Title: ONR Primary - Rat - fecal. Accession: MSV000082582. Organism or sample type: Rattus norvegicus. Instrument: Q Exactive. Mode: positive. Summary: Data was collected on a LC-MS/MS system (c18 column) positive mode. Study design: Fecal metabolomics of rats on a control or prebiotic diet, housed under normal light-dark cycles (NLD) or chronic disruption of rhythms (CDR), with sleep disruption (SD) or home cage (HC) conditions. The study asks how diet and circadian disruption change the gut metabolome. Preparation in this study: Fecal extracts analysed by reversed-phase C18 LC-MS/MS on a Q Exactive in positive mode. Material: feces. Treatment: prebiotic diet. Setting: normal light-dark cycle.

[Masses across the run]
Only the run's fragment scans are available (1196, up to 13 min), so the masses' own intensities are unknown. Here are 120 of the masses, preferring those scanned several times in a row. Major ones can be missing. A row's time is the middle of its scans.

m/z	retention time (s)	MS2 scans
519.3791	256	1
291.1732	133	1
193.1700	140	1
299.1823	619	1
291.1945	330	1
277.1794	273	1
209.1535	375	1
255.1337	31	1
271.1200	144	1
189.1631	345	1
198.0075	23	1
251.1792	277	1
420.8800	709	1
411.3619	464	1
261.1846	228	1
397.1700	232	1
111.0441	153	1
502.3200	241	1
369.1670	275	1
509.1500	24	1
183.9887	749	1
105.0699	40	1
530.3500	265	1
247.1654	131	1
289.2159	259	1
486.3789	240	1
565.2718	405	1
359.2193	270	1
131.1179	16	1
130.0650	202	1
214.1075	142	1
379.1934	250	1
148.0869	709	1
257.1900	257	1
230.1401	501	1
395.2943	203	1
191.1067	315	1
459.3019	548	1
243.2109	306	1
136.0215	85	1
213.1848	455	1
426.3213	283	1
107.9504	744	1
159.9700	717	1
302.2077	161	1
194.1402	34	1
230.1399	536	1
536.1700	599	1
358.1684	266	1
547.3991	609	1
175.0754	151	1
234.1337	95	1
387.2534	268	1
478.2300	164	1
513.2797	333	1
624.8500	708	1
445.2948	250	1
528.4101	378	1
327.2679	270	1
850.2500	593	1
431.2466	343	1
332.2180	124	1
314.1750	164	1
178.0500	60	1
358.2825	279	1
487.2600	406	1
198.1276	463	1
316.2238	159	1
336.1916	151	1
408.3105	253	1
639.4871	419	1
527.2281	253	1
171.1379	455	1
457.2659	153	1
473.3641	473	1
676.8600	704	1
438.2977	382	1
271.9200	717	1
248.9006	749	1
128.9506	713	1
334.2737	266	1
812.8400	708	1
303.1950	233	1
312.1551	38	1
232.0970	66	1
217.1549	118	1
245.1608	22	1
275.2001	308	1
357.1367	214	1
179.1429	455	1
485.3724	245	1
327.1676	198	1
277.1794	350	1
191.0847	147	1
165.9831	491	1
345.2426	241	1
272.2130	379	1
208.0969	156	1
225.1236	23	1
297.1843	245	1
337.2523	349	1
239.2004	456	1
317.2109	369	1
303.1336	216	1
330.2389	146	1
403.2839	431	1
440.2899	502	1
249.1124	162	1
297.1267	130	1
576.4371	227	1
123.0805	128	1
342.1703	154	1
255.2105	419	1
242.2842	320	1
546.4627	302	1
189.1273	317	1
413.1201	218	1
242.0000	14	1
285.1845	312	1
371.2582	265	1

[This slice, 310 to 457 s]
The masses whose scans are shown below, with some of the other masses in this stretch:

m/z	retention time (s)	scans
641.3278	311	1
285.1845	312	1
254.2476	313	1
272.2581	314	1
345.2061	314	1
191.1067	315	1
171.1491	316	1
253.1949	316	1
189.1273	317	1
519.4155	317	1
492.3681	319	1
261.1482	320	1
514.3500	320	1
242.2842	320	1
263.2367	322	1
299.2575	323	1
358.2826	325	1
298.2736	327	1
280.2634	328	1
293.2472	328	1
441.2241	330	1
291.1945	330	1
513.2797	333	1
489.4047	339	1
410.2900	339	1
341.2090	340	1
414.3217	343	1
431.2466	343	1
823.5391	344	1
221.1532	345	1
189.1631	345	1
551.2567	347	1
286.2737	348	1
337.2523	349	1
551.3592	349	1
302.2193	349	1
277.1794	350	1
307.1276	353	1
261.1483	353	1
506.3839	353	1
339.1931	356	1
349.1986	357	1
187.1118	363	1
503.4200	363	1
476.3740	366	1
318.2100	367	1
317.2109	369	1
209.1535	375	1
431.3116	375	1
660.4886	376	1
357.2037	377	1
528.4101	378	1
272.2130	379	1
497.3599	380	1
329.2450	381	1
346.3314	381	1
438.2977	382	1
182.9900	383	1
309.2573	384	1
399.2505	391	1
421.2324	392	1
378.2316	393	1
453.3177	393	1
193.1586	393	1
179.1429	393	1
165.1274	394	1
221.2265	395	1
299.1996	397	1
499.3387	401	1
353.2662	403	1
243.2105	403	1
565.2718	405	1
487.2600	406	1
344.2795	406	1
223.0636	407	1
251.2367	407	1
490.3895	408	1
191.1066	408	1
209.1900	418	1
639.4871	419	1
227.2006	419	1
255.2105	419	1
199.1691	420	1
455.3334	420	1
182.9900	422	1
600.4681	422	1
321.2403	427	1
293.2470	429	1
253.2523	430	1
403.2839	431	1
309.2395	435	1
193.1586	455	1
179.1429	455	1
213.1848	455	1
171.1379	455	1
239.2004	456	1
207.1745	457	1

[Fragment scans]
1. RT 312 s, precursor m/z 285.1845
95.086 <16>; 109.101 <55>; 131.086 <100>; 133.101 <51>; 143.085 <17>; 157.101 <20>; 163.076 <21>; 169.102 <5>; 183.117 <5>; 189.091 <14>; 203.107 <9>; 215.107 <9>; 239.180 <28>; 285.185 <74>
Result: The ion is C19H25O2+.
Assigned peaks:
m/z 95.086 C7H11+
m/z 109.101 C8H13+
m/z 131.086 C10H11+
m/z 133.101 C10H13+
m/z 143.085 C11H11+
m/z 157.101 C12H13+
m/z 163.076 C10H11O2+
m/z 169.102 C13H13+
m/z 183.117 C14H15+
m/z 189.091 C12H13O2+
m/z 203.107 C13H15O2+
m/z 215.107 C14H15O2+
m/z 239.180 C18H23+
m/z 285.185 precursor

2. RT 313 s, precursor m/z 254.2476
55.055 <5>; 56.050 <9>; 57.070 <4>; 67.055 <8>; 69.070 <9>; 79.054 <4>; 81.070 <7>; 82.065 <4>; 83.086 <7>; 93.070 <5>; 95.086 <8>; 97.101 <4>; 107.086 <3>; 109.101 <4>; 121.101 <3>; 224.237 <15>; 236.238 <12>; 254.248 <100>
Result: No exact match. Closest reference: SPB 18:1;O2 ([M+H-H2O]+ 282.2791), shifted by -28.0313 (-C2H4). Ion formula C16H32NO+. The scaffold is a hypothesis.
Assigned peaks:
m/z 55.055 C4H7+
m/z 56.050 C3H6N+
m/z 57.070 C4H9+
m/z 67.055 C5H7+
m/z 69.070 C5H9+
m/z 79.054 C6H7+
m/z 81.070 C6H9+
m/z 82.065 C5H8N+
m/z 83.086 C6H11+
m/z 93.070 C7H9+
m/z 95.086 C7H11+
m/z 97.101 C7H13+
m/z 107.086 C8H11+
m/z 109.101 C8H13+
m/z 121.101 C9H13+
m/z 224.237 C15H30N+
m/z 236.238 C16H30N+
m/z 254.248 precursor

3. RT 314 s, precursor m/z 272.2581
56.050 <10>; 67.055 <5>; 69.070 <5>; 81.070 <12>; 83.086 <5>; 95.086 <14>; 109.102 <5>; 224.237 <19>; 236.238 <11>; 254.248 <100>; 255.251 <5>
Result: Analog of 1-(hydroxyamino)pentadecan-2-ol (CCCCCCCCCCCCCC(O)CNO); mass difference +12.0000, +C. Likely C16H33NO2, observed as [M+H]+. The formula is firmer than the structure.
Assigned peaks:
m/z 56.050 C3H6N+
m/z 67.055 C5H7+
m/z 69.070 C5H9+
m/z 81.070 C6H9+
m/z 83.086 C6H11+
m/z 95.086 C7H11+
m/z 109.102 C8H13+
m/z 224.237 C15H30N+
m/z 236.238 C16H30N+
m/z 254.248 C16H32NO+

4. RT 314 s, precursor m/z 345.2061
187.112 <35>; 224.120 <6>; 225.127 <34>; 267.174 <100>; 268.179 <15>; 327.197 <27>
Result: Likely formula C21H28O4 ([M+H]+, ion C21H29O4+). Likely class: Prenol lipids.
Assigned peaks:
m/z 187.112 C13H15O+
m/z 225.127 C16H17O+
m/z 267.174 C19H23O+
m/z 327.197 C21H27O3+
Candidates for C21H28O4 [M+H]+, with the chance of each:
14% COC(=O)C1(C)CCCC2(C)c3ccc(C(C)C)cc3C(=O)C(O)C12
6% Methyl 15-hydroxy-7-oxodehydroabietate, COC(=O)C1(C)CCCC2(C)c3ccc(C(C)(C)O)cc3C(=O)CC12
80% not listed

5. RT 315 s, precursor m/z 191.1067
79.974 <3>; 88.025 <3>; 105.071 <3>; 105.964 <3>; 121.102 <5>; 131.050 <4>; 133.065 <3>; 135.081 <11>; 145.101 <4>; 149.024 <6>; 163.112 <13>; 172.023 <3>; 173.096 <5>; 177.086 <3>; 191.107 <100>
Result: Likely formula C12H14O2 ([M+H]+, ion C12H15O2+).
Assigned peaks:
m/z 105.071 C8H9+
m/z 121.102 C9H13+
m/z 131.050 C9H7O+
m/z 133.065 C9H9O+
m/z 135.081 C9H11O+
m/z 145.101 C11H13+
m/z 163.112 C11H15O+
m/z 173.096 C12H13O+
m/z 191.107 precursor
Candidates for C12H14O2 [M+H]+, with the chance of each:
17% Ligustilide, CCCC=C1OC(=O)C2=C1CCC=C2
3% 5-methoxy-7-methyl-3,4-dihydro-1H-naphthalen-2-one, COc1cc(C)cc2c1CCC(=O)C2
80% not listed

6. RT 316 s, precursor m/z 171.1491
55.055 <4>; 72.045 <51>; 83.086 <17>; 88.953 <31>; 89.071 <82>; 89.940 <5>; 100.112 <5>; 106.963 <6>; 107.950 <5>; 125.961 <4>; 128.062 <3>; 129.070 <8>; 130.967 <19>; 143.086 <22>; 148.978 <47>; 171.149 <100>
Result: The ion is C9H19N2O+.
Assigned peaks:
m/z 55.055 C4H7+
m/z 72.045 C3H6NO+
m/z 83.086 C6H11+
m/z 89.071 C3H9N2O+
m/z 100.112 C6H14N+
m/z 171.149 precursor
Candidates for C9H18N2O [M+H]+, with the chance of each:
37% 3-Cyclohexyl-1,1-dimethylurea, CN(C)C(=O)NC1CCCCC1
63% not listed

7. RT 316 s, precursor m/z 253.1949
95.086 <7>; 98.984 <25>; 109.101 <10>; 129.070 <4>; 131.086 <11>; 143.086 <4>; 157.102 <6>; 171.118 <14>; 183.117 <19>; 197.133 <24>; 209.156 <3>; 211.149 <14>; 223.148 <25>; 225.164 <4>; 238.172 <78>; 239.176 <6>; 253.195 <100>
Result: The ion is C19H25+.
Assigned peaks:
m/z 95.086 C7H11+
m/z 109.101 C8H13+
m/z 129.070 C10H9+
m/z 131.086 C10H11+
m/z 143.086 C11H11+
m/z 157.102 C12H13+
m/z 171.118 C13H15+
m/z 183.117 C14H15+
m/z 197.133 C15H17+
m/z 211.149 C16H19+
m/z 223.148 C17H19+
m/z 225.164 C17H21+
m/z 238.172 C18H22+•
m/z 253.195 precursor

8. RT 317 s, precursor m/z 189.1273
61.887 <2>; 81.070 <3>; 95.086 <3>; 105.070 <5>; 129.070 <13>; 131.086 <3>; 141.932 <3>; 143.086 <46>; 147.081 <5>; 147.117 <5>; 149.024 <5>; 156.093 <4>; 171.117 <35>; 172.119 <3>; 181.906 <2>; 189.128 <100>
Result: The ion is C13H17O+.
Assigned peaks:
m/z 81.070 C6H9+
m/z 95.086 C7H11+
m/z 105.070 C8H9+
m/z 129.070 C10H9+
m/z 131.086 C10H11+
m/z 143.086 C11H11+
m/z 147.081 C10H11O+
m/z 147.117 C11H15+
m/z 171.117 C13H15+
m/z 189.128 precursor

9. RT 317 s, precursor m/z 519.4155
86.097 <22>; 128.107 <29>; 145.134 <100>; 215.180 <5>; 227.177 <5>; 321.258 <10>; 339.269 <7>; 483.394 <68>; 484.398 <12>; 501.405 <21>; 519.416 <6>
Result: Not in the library, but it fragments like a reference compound (CC(CCC(=O)N1CCNCC1)C1CCC2C3C(O)CC4CC(O)CCC4(C)C3CCC12C) offset by +58.0419 = +C3H6O. Ion C31H55N2O4+, neutral C31H54N2O4. The link is tentative.
Assigned peaks:
m/z 128.107 C7H14NO+
m/z 145.134 C7H17N2O+
m/z 215.180 C16H23+
m/z 227.177 C12H23N2O2+
m/z 483.394 C31H51N2O2+
m/z 501.405 C31H53N2O3+
m/z 519.416 precursor

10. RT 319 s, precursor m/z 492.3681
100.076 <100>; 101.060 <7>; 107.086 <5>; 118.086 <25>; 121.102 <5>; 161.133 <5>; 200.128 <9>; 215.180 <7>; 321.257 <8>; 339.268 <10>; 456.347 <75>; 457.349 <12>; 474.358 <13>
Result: Likely Val-DCA, CC(C)C(NC(=O)CCC(C)C1CCC2C3CCC4CC(O)CCC4(C)C3CC(O)C12C)C(=O)O or a close isomer (C29H49NO5, [M+H]+). Likely class: Steroids and steroid derivatives.
Assigned peaks:
m/z 100.076 C5H10NO+
m/z 101.060 C5H9O2+
m/z 107.086 C8H11+
m/z 118.086 C5H12NO2+
m/z 121.102 C9H13+
m/z 161.133 C12H17+
m/z 200.128 C10H18NO3+
m/z 215.180 C16H23+
m/z 456.347 C29H46NO3+
m/z 474.358 C29H48NO4+

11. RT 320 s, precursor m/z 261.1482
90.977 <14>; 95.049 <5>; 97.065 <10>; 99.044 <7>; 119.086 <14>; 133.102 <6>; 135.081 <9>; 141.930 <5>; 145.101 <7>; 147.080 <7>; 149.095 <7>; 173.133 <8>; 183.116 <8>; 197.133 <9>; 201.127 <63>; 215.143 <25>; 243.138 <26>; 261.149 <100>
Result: The ion is C16H21O3+.
Assigned peaks:
m/z 95.049 C6H7O+
m/z 97.065 C6H9O+
m/z 99.044 C5H7O2+
m/z 119.086 C9H11+
m/z 133.102 C10H13+
m/z 135.081 C9H11O+
m/z 145.101 C11H13+
m/z 147.080 C10H11O+
m/z 173.133 C13H17+
m/z 183.116 C14H15+
m/z 197.133 C15H17+
m/z 201.127 C14H17O+
m/z 215.143 C15H19O+
m/z 243.138 C16H19O2+
m/z 261.149 precursor

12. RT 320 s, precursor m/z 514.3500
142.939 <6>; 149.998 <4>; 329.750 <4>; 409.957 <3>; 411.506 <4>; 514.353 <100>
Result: Elutes with scan 10, and the two masses fit one molecule, C29H49NO5, as [M+H]+ there and [M+Na]+ here. So this ion is probably C29H49NNaO5+.

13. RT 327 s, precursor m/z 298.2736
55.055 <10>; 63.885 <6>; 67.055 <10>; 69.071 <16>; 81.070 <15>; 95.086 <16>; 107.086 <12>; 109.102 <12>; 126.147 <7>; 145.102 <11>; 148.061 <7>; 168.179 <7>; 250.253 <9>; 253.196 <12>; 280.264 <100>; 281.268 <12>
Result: Tentatively the lipid SPB 18:2;O2 (C18H35NO2, [M+H]+).
Assigned peaks:
m/z 55.055 C4H7+
m/z 67.055 C5H7+
m/z 69.071 C5H9+
m/z 81.070 C6H9+
m/z 95.086 C7H11+
m/z 107.086 C8H11+
m/z 109.102 C8H13+
m/z 145.102 C11H13+
m/z 250.253 C17H32N+
m/z 280.264 C18H34NO+

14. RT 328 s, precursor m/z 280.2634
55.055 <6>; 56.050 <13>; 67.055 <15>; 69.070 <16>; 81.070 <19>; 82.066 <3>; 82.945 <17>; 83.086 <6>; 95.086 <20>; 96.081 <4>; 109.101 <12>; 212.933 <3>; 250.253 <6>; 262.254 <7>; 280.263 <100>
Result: Appears at about the same time as scan 13, and together they fit one molecule, C18H35NO2, as [M+H]+ there and [M+H-H2O]+ here. Tentatively the lipid SPB 18:2;O2 (C18H35NO2, [M+H-H2O]+).
Assigned peaks:
m/z 55.055 C4H7+
m/z 56.050 C3H6N+
m/z 67.055 C5H7+
m/z 69.070 C5H9+
m/z 81.070 C6H9+
m/z 82.066 C5H8N+
m/z 83.086 C6H11+
m/z 95.086 C7H11+
m/z 96.081 C6H10N+
m/z 109.101 C8H13+
m/z 250.253 C17H32N+
m/z 262.254 C18H32N+
m/z 280.263 precursor

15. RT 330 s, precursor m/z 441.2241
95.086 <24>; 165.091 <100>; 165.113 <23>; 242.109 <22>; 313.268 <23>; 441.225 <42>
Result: [M+Na]+ of C24H34O6: COCC(Cc1ccc(OC)c(OC)c1)C(COC)Cc1ccc(OC)c(OC)c1.
Assigned peaks:
m/z 95.086 C7H11+
m/z 165.091 C10H13O2+
m/z 165.113 C7H17O4+
m/z 242.109 C19H14+•
m/z 441.225 precursor
Candidates for C24H34O6 [M+Na]+, with the chance of each:
90% COCC(Cc1ccc(OC)c(OC)c1)C(COC)Cc1ccc(OC)c(OC)c1
10% not listed

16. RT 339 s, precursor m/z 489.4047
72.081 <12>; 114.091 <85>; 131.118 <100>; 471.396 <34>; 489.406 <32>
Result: Likely formula C30H52N2O3 ([M+H]+, ion C30H53N2O3+). Likely class: Steroids and steroid derivatives.
Assigned peaks:
m/z 72.081 C4H10N+
m/z 114.091 C6H12NO+
m/z 131.118 C6H15N2O+
m/z 471.396 C30H51N2O2+
m/z 489.406 precursor
Candidates for C30H52N2O3 [M+H]+, with the chance of each:
13% CC(=O)NCCCCNC(=O)CCC(C)C1CCC2C3CCC4CC(O)CCC4(C)C3CCC12C (in silico)
8% CC(=O)OC1CCC2(C)C(CCC3C2CCC2(C)C(C(C)CCC(=O)NCCCCN)CCC32)C1
79% not listed

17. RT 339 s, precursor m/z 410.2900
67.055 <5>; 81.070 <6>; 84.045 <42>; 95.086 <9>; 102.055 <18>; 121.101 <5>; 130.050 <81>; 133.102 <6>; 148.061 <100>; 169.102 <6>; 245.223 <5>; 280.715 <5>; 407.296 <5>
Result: Likely formula C23H39NO5 ([M+H]+, ion C23H40NO5+). Likely class: Carboxylic acids and derivatives.
Assigned peaks:
m/z 67.055 C5H7+
m/z 81.070 C6H9+
m/z 84.045 C4H6NO+
m/z 95.086 C7H11+
m/z 102.055 C4H8NO2+
m/z 121.101 C9H13+
m/z 130.050 C5H8NO3+
m/z 133.102 C10H13+
m/z 148.061 C5H10NO4+
m/z 169.102 C13H13+

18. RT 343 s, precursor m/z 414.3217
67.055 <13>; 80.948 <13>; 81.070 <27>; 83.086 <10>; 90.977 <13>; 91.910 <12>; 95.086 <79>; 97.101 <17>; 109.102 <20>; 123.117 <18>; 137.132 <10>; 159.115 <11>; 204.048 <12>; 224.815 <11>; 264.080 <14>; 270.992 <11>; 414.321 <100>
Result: Best ion formula, uncertain: C23H44NO5+.
Assigned peaks:
m/z 67.055 C5H7+
m/z 81.070 C6H9+
m/z 83.086 C6H11+
m/z 95.086 C7H11+
m/z 97.101 C7H13+
m/z 109.102 C8H13+
m/z 123.117 C9H15+
m/z 137.132 C10H17+
m/z 414.321 precursor

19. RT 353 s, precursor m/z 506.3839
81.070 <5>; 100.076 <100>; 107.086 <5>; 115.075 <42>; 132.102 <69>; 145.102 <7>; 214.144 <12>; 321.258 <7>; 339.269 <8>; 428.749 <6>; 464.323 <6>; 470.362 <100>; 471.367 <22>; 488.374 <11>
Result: Likely formula C30H51NO5 ([M+H]+, ion C30H52NO5+). Likely class: Steroids and steroid derivatives.
Assigned peaks:
m/z 81.070 C6H9+
m/z 100.076 C5H10NO+
m/z 107.086 C8H11+
m/z 115.075 C6H11O2+
m/z 132.102 C6H14NO2+
m/z 145.102 C11H13+
m/z 214.144 C11H20NO3+
m/z 470.362 C30H48NO3+
m/z 488.374 C30H50NO4+

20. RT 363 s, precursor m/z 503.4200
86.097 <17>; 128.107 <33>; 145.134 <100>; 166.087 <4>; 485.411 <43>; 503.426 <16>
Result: Likely formula C31H54N2O3 ([M+H]+, ion C31H55N2O3+).
Assigned peaks:
m/z 86.097 C5H12N+
m/z 128.107 C7H14NO+
m/z 145.134 C7H17N2O+
m/z 166.087 C9H12NO2+
m/z 485.411 C31H53N2O2+
m/z 503.426 precursor
Candidates for C31H54N2O3 [M+H]+, with the chance of each:
20% CC(=O)NCCCCCNC(=O)CCC(C)C1CCC2C3CCC4CC(O)CCC4(C)C3CCC12C (in silico)
80% not listed

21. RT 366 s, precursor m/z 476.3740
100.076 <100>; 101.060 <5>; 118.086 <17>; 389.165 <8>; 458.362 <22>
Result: The ion is C29H50NO4+. Likely class: Steroids and steroid derivatives.
Assigned peaks:
m/z 100.076 C5H10NO+
m/z 101.060 C5H9O2+
m/z 118.086 C5H12NO2+
m/z 458.362 C29H48NO3+

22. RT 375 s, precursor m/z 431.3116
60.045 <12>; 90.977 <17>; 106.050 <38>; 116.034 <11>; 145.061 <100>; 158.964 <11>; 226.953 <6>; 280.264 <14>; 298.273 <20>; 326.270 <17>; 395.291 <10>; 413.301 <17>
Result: Likely formula C22H42N2O6 ([M+H]+, ion C22H43N2O6+). Likely class: Carboxylic acids and derivatives.
Assigned peaks:
m/z 60.045 C2H6NO+
m/z 106.050 C3H8NO3+
m/z 116.034 C4H6NO3+
m/z 145.061 C5H9N2O3+
m/z 280.264 C18H34NO+
m/z 298.273 C18H36NO2+
m/z 326.270 C19H36NO3+
m/z 395.291 C22H39N2O4+
m/z 413.301 C22H41N2O5+

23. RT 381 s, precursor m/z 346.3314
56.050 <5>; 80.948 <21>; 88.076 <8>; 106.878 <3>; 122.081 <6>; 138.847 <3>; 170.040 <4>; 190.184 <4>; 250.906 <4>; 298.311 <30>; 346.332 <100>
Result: The ion is C20H44NO3+.
Assigned peaks:
m/z 56.050 C3H6N+
m/z 88.076 C4H10NO+
m/z 122.081 C4H12NO3+
m/z 298.311 C19H40NO+
m/z 346.332 precursor
Candidates for C20H44NO3 [M]+, with the chance of each:
9% CCCCCCCCCCCCCCCC[N+](CO)(CO)CCO (in silico)
7% CCCCCCCCCCCCCCCC[N+](O)(CCO)CCO (in silico)
84% not listed

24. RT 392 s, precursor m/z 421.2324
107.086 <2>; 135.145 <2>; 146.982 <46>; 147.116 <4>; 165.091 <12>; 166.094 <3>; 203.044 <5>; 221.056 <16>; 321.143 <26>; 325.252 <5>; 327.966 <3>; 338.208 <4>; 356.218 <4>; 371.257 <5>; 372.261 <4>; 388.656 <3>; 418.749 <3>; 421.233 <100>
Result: [M+Na]+ of C18H39O7P: Tri(butoxyethyl)phosphate, CCCCOCCOP(=O)(OCCOCCCC)OCCOCCCC, or an isomer much like it. Likely class: Organic phosphoric acids and derivatives.
Assigned peaks:
m/z 107.086 C8H11+
m/z 146.982 C2H5NaO4P+
m/z 147.116 C11H15+
m/z 165.091 C10H13O2+
m/z 203.044 C6H13NaO4P+
m/z 221.056 C6H15NaO5P+
m/z 321.143 C12H27NaO6P+
m/z 421.233 precursor
Candidates for C18H39O7P [M+Na]+, with the chance of each:
45% Tri(butoxyethyl)phosphate, CCCCOCCOP(=O)(OCCOCCCC)OCCOCCCC
55% not listed

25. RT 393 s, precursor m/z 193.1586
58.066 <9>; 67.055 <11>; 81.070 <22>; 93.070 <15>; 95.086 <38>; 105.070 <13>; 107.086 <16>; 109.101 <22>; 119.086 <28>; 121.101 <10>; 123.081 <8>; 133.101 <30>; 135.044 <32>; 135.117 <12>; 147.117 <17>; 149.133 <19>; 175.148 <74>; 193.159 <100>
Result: The ion is C13H21O+.
Assigned peaks:
m/z 67.055 C5H7+
m/z 81.070 C6H9+
m/z 93.070 C7H9+
m/z 95.086 C7H11+
m/z 105.070 C8H9+
m/z 107.086 C8H11+
m/z 109.101 C8H13+
m/z 119.086 C9H11+
m/z 121.101 C9H13+
m/z 123.081 C8H11O+
m/z 133.101 C10H13+
m/z 135.117 C10H15+
m/z 147.117 C11H15+
m/z 149.133 C11H17+
m/z 175.148 C13H19+
m/z 193.159 precursor

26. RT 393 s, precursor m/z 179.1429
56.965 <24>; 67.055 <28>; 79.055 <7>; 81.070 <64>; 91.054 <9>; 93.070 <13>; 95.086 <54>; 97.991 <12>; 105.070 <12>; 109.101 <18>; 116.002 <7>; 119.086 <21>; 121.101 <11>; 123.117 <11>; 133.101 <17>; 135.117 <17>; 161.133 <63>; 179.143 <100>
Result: The ion is C12H19O+.
Assigned peaks:
m/z 67.055 C5H7+
m/z 79.055 C6H7+
m/z 81.070 C6H9+
m/z 91.054 C7H7+
m/z 93.070 C7H9+
m/z 95.086 C7H11+
m/z 105.070 C8H9+
m/z 109.101 C8H13+
m/z 119.086 C9H11+
m/z 121.101 C9H13+
m/z 123.117 C9H15+
m/z 133.101 C10H13+
m/z 135.117 C10H15+
m/z 161.133 C12H17+
m/z 179.143 precursor

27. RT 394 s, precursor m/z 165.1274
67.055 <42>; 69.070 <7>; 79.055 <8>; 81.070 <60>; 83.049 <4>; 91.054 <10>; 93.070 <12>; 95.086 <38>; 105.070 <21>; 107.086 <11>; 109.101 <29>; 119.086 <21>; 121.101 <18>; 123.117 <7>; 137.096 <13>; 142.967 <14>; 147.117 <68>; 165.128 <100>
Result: The ion is C11H17O+. Likely class: Organooxygen compounds.
Assigned peaks:
m/z 67.055 C5H7+
m/z 69.070 C5H9+
m/z 79.055 C6H7+
m/z 81.070 C6H9+
m/z 83.049 C5H7O+
m/z 91.054 C7H7+
m/z 93.070 C7H9+
m/z 95.086 C7H11+
m/z 105.070 C8H9+
m/z 107.086 C8H11+
m/z 109.101 C8H13+
m/z 119.086 C9H11+
m/z 121.101 C9H13+
m/z 123.117 C9H15+
m/z 137.096 C9H13O+
m/z 147.117 C11H15+
m/z 165.128 precursor

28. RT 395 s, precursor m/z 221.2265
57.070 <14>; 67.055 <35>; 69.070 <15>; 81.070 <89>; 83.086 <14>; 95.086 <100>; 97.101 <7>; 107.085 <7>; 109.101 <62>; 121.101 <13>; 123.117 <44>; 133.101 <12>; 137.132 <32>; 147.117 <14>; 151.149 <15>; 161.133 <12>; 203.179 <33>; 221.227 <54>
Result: The ion is C16H29+.
Assigned peaks:
m/z 57.070 C4H9+
m/z 67.055 C5H7+
m/z 69.070 C5H9+
m/z 81.070 C6H9+
m/z 83.086 C6H11+
m/z 95.086 C7H11+
m/z 97.101 C7H13+
m/z 107.085 C8H11+
m/z 109.101 C8H13+
m/z 121.101 C9H13+
m/z 123.117 C9H15+
m/z 137.132 C10H17+
m/z 151.149 C11H19+
m/z 221.227 precursor

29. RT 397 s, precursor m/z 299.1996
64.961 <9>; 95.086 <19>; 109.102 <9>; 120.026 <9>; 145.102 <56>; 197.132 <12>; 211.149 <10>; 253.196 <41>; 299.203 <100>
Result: Candidate ion formulas, none certain: C20H27O2+ 0.67. Assuming C20H27O2+: peaks explained: 253.196 C19H25+, 211.149 C16H19+, 197.132 C15H17+, 145.102 C11H13+, 95.086 C7H11+. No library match.

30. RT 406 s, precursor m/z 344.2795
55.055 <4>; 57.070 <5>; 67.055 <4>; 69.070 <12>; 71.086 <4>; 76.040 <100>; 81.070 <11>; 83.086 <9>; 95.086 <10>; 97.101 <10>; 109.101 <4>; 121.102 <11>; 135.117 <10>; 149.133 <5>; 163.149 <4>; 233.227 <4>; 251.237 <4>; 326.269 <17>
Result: The ion is C19H38NO4+. Likely class: Carboxylic acids and derivatives.
Assigned peaks:
m/z 55.055 C4H7+
m/z 57.070 C4H9+
m/z 67.055 C5H7+
m/z 69.070 C5H9+
m/z 71.086 C5H11+
m/z 76.040 C2H6NO2+
m/z 81.070 C6H9+
m/z 83.086 C6H11+
m/z 95.086 C7H11+
m/z 97.101 C7H13+
m/z 109.101 C8H13+
m/z 121.102 C9H13+
m/z 135.117 C10H15+
m/z 149.133 C11H17+
m/z 163.149 C12H19+
m/z 233.227 C17H29+
m/z 251.237 C17H31O+
m/z 326.269 C19H36NO3+

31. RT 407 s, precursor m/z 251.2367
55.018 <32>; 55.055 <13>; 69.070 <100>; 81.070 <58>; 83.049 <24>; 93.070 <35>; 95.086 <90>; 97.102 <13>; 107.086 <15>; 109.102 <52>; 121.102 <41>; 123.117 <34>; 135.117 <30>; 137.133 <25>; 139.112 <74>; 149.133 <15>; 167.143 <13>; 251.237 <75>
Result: The ion is C17H31O+.
Assigned peaks:
m/z 55.018 C3H3O+
m/z 55.055 C4H7+
m/z 69.070 C5H9+
m/z 81.070 C6H9+
m/z 83.049 C5H7O+
m/z 93.070 C7H9+
m/z 95.086 C7H11+
m/z 97.102 C7H13+
m/z 107.086 C8H11+
m/z 109.102 C8H13+
m/z 121.102 C9H13+
m/z 123.117 C9H15+
m/z 135.117 C10H15+
m/z 137.133 C10H17+
m/z 139.112 C9H15O+
m/z 149.133 C11H17+
m/z 167.143 C11H19O+
m/z 251.237 precursor

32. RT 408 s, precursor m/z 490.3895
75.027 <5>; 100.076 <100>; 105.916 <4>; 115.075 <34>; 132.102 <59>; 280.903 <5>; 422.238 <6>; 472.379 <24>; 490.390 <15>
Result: The ion is C30H52NO4+.
Assigned peaks:
m/z 100.076 C5H10NO+
m/z 115.075 C6H11O2+
m/z 132.102 C6H14NO2+
m/z 472.379 C30H50NO3+
m/z 490.390 precursor
Candidates for C30H51NO4 [M+H]+, with the chance of each:
19% CC(CCC(=O)NCCCCCC(=O)O)C1CCC2C3CCC4CC(O)CCC4(C)C3CCC12C
7% leucinolithocholic acid, CC(C)CC(NC(=O)CCC(C)C1CCC2C3CCC4CC(O)CCC4(C)C3CCC12C)C(=O)O
5% isoleucinolithocholic acid, CCC(C)C(NC(=O)CCC(C)C1CCC2C3CCC4CC(O)CCC4(C)C3CCC12C)C(=O)O
5% CC(C)C(CC(=O)O)NC(=O)CCC(C)C1CCC2C3CCC4CC(O)CCC4(C)C3CCC12C
3% CCOC(=O)CCCNC(=O)CCC(C)C1CCC2C3CCC4CC(O)CCC4(C)C3CCC12C (in silico)
61% not listed

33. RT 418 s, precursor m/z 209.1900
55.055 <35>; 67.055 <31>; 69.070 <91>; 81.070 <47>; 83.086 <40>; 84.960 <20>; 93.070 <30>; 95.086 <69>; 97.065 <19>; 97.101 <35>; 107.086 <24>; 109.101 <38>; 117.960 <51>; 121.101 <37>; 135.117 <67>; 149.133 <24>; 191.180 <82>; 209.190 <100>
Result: The ion is C14H25O+. Likely class: Fatty Acyls.
Assigned peaks:
m/z 55.055 C4H7+
m/z 67.055 C5H7+
m/z 69.070 C5H9+
m/z 81.070 C6H9+
m/z 83.086 C6H11+
m/z 93.070 C7H9+
m/z 95.086 C7H11+
m/z 97.065 C6H9O+
m/z 97.101 C7H13+
m/z 107.086 C8H11+
m/z 109.101 C8H13+
m/z 121.101 C9H13+
m/z 135.117 C10H15+
m/z 149.133 C11H17+
m/z 191.180 C14H23+
m/z 209.190 precursor

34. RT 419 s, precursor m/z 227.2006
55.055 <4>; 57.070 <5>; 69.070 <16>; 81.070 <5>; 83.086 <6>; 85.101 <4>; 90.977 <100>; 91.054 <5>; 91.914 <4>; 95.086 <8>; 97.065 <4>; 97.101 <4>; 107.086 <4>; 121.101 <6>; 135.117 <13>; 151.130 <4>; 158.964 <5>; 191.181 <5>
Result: Likely formula C14H26O2 ([M+H]+, ion C14H27O2+). Much of the strong signal is not assigned to this ion.

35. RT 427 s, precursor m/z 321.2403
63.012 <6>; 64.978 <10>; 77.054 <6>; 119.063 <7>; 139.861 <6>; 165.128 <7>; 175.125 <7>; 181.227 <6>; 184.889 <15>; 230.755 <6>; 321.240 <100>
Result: The ion is C18H34NaO3+. This ion alone may not settle the call.

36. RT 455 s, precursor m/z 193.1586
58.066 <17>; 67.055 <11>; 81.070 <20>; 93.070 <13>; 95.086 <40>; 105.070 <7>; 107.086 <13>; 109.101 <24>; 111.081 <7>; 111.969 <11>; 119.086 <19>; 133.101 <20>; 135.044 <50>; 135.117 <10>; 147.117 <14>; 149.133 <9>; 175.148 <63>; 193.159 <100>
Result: Likely formula C13H20O ([M+H]+, ion C13H21O+).
Assigned peaks:
m/z 67.055 C5H7+
m/z 81.070 C6H9+
m/z 93.070 C7H9+
m/z 95.086 C7H11+
m/z 105.070 C8H9+
m/z 107.086 C8H11+
m/z 109.101 C8H13+
m/z 111.081 C7H11O+
m/z 119.086 C9H11+
m/z 133.101 C10H13+
m/z 135.117 C10H15+
m/z 147.117 C11H15+
m/z 149.133 C11H17+
m/z 175.148 C13H19+
m/z 193.159 precursor

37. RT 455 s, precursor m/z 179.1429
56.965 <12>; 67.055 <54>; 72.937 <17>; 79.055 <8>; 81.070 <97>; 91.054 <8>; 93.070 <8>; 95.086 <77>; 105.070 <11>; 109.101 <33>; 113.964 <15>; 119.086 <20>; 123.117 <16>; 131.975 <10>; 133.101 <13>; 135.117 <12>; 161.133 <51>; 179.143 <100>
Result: The ion is C12H19O+.
Assigned peaks:
m/z 67.055 C5H7+
m/z 79.055 C6H7+
m/z 81.070 C6H9+
m/z 91.054 C7H7+
m/z 93.070 C7H9+
m/z 95.086 C7H11+
m/z 105.070 C8H9+
m/z 109.101 C8H13+
m/z 119.086 C9H11+
m/z 123.117 C9H15+
m/z 133.101 C10H13+
m/z 135.117 C10H15+
m/z 161.133 C12H17+
m/z 179.143 precursor

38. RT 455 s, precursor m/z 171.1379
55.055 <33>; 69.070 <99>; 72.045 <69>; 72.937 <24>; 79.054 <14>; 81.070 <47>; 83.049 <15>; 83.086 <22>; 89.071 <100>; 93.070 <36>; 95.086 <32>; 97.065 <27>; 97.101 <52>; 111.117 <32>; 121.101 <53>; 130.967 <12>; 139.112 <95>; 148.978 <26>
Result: Likely formula C10H18O2 ([M+H]+, ion C10H19O2+).
Assigned peaks:
m/z 55.055 C4H7+
m/z 69.070 C5H9+
m/z 79.054 C6H7+
m/z 81.070 C6H9+
m/z 83.049 C5H7O+
m/z 83.086 C6H11+
m/z 93.070 C7H9+
m/z 95.086 C7H11+
m/z 97.065 C6H9O+
m/z 97.101 C7H13+
m/z 111.117 C8H15+
m/z 121.101 C9H13+
m/z 139.112 C9H15O+

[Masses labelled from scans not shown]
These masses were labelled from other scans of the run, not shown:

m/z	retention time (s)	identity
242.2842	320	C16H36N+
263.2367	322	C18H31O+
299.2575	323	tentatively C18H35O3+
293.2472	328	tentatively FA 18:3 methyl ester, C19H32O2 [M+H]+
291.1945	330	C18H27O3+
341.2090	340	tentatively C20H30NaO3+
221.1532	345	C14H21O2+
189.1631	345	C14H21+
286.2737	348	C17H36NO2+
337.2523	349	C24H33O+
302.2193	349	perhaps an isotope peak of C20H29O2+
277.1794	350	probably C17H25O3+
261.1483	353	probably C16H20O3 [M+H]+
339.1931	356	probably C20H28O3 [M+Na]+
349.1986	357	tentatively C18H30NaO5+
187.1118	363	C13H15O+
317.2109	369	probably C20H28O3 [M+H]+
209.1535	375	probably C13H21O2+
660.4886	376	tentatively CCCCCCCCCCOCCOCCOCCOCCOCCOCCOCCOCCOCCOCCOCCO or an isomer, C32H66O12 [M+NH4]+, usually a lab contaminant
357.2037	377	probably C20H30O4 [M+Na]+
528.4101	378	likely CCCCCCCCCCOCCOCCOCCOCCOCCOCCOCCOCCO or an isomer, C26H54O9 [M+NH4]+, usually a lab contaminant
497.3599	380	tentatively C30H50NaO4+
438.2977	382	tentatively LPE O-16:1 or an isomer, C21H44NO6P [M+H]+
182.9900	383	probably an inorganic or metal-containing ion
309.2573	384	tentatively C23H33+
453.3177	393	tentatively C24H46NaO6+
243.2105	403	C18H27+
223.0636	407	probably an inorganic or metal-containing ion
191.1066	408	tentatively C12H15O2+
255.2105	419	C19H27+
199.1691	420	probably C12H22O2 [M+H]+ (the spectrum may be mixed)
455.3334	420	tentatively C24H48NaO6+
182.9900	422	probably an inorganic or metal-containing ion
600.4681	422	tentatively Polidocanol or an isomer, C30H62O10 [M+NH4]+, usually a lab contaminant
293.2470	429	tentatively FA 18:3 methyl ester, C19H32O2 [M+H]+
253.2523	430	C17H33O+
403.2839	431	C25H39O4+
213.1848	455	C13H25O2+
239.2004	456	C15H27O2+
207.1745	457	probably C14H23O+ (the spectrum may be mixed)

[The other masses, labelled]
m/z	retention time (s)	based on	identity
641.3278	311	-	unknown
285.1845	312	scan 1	C19H25O2+
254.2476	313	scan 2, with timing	probably [M+H-H2O]+ of the molecule that gives 272.2581 (C16H33NO2)
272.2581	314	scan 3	probably C16H33NO2 [M+H]+
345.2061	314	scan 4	probably C21H28O4 [M+H]+
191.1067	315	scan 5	probably C12H14O2 [M+H]+
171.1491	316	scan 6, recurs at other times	C9H19N2O+ (perhaps background, or a peak's tail)
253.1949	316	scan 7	C19H25+
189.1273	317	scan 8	C13H17O+
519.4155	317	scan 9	C31H55N2O4+
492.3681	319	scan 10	likely Val-DCA or an isomer, C29H49NO5 [M+H]+
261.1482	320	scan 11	C16H21O3+
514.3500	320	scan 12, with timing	probably [M+Na]+ of the molecule that gives 492.3681 (likely Val-DCA or an isomer)
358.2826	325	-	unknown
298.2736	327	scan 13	tentatively SPB 18:2;O2, C18H35NO2 [M+H]+
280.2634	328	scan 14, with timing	probably [M+H-H2O]+ of the molecule that gives 298.2736 (tentatively SPB 18:2;O2)
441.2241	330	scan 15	COCC(Cc1ccc(OC)c(OC)c1)C(COC)Cc1ccc(OC)c(OC)c1, C24H34O6 [M+Na]+
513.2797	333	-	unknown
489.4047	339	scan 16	probably C30H52N2O3 [M+H]+
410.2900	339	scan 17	probably C23H39NO5 [M+H]+
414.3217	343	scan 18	tentatively C23H44NO5+
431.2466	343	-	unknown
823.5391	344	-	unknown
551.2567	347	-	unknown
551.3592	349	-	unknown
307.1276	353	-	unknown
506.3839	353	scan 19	probably C30H51NO5 [M+H]+
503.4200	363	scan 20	probably C31H54N2O3 [M+H]+
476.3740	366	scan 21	C29H50NO4+
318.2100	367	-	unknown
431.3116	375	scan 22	probably C22H42N2O6 [M+H]+
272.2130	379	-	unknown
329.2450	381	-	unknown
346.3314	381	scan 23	C20H44NO3+
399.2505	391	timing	probably [M+H]+ of the molecule that gives 421.2324 (Tri(butoxyethyl)phosphate or an isomer), usually a lab contaminant
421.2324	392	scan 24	Tri(butoxyethyl)phosphate or an isomer, C18H39O7P [M+Na]+, usually a lab contaminant
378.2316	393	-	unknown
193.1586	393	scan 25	C13H21O+
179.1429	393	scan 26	C12H19O+
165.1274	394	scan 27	C11H17O+
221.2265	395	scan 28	C16H29+
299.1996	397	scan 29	unknown
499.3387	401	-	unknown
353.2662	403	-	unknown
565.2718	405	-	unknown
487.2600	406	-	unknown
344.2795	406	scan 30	C19H38NO4+
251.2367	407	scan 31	C17H31O+
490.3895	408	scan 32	C30H52NO4+
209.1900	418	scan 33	C14H25O+
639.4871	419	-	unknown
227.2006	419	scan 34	probably C14H26O2 [M+H]+ (the spectrum may be mixed)
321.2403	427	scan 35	probably C18H34NaO3+
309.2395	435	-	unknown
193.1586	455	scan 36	probably C13H20O [M+H]+
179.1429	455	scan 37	C12H19O+
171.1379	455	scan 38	probably C10H18O2 [M+H]+

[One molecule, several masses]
- At 314 s, 2 masses probably come from one molecule, C16H33NO2: 272.2581 [M+H]+ and 254.2476 [M+H-H2O]+.
- At 319 s, 2 masses probably come from one molecule, likely Val-DCA or an isomer (C29H49NO5): 492.3681 [M+H]+ and 514.3500 [M+Na]+.
- At 327 s, 2 masses probably come from one molecule, tentatively SPB 18:2;O2 (C18H35NO2): 298.2736 [M+H]+ and 280.2634 [M+H-H2O]+.
- At 392 s, 2 masses probably come from one molecule, Tri(butoxyethyl)phosphate or an isomer (C18H39O7P), usually a lab contaminant: 421.2324 [M+Na]+ and 399.2505 [M+H]+.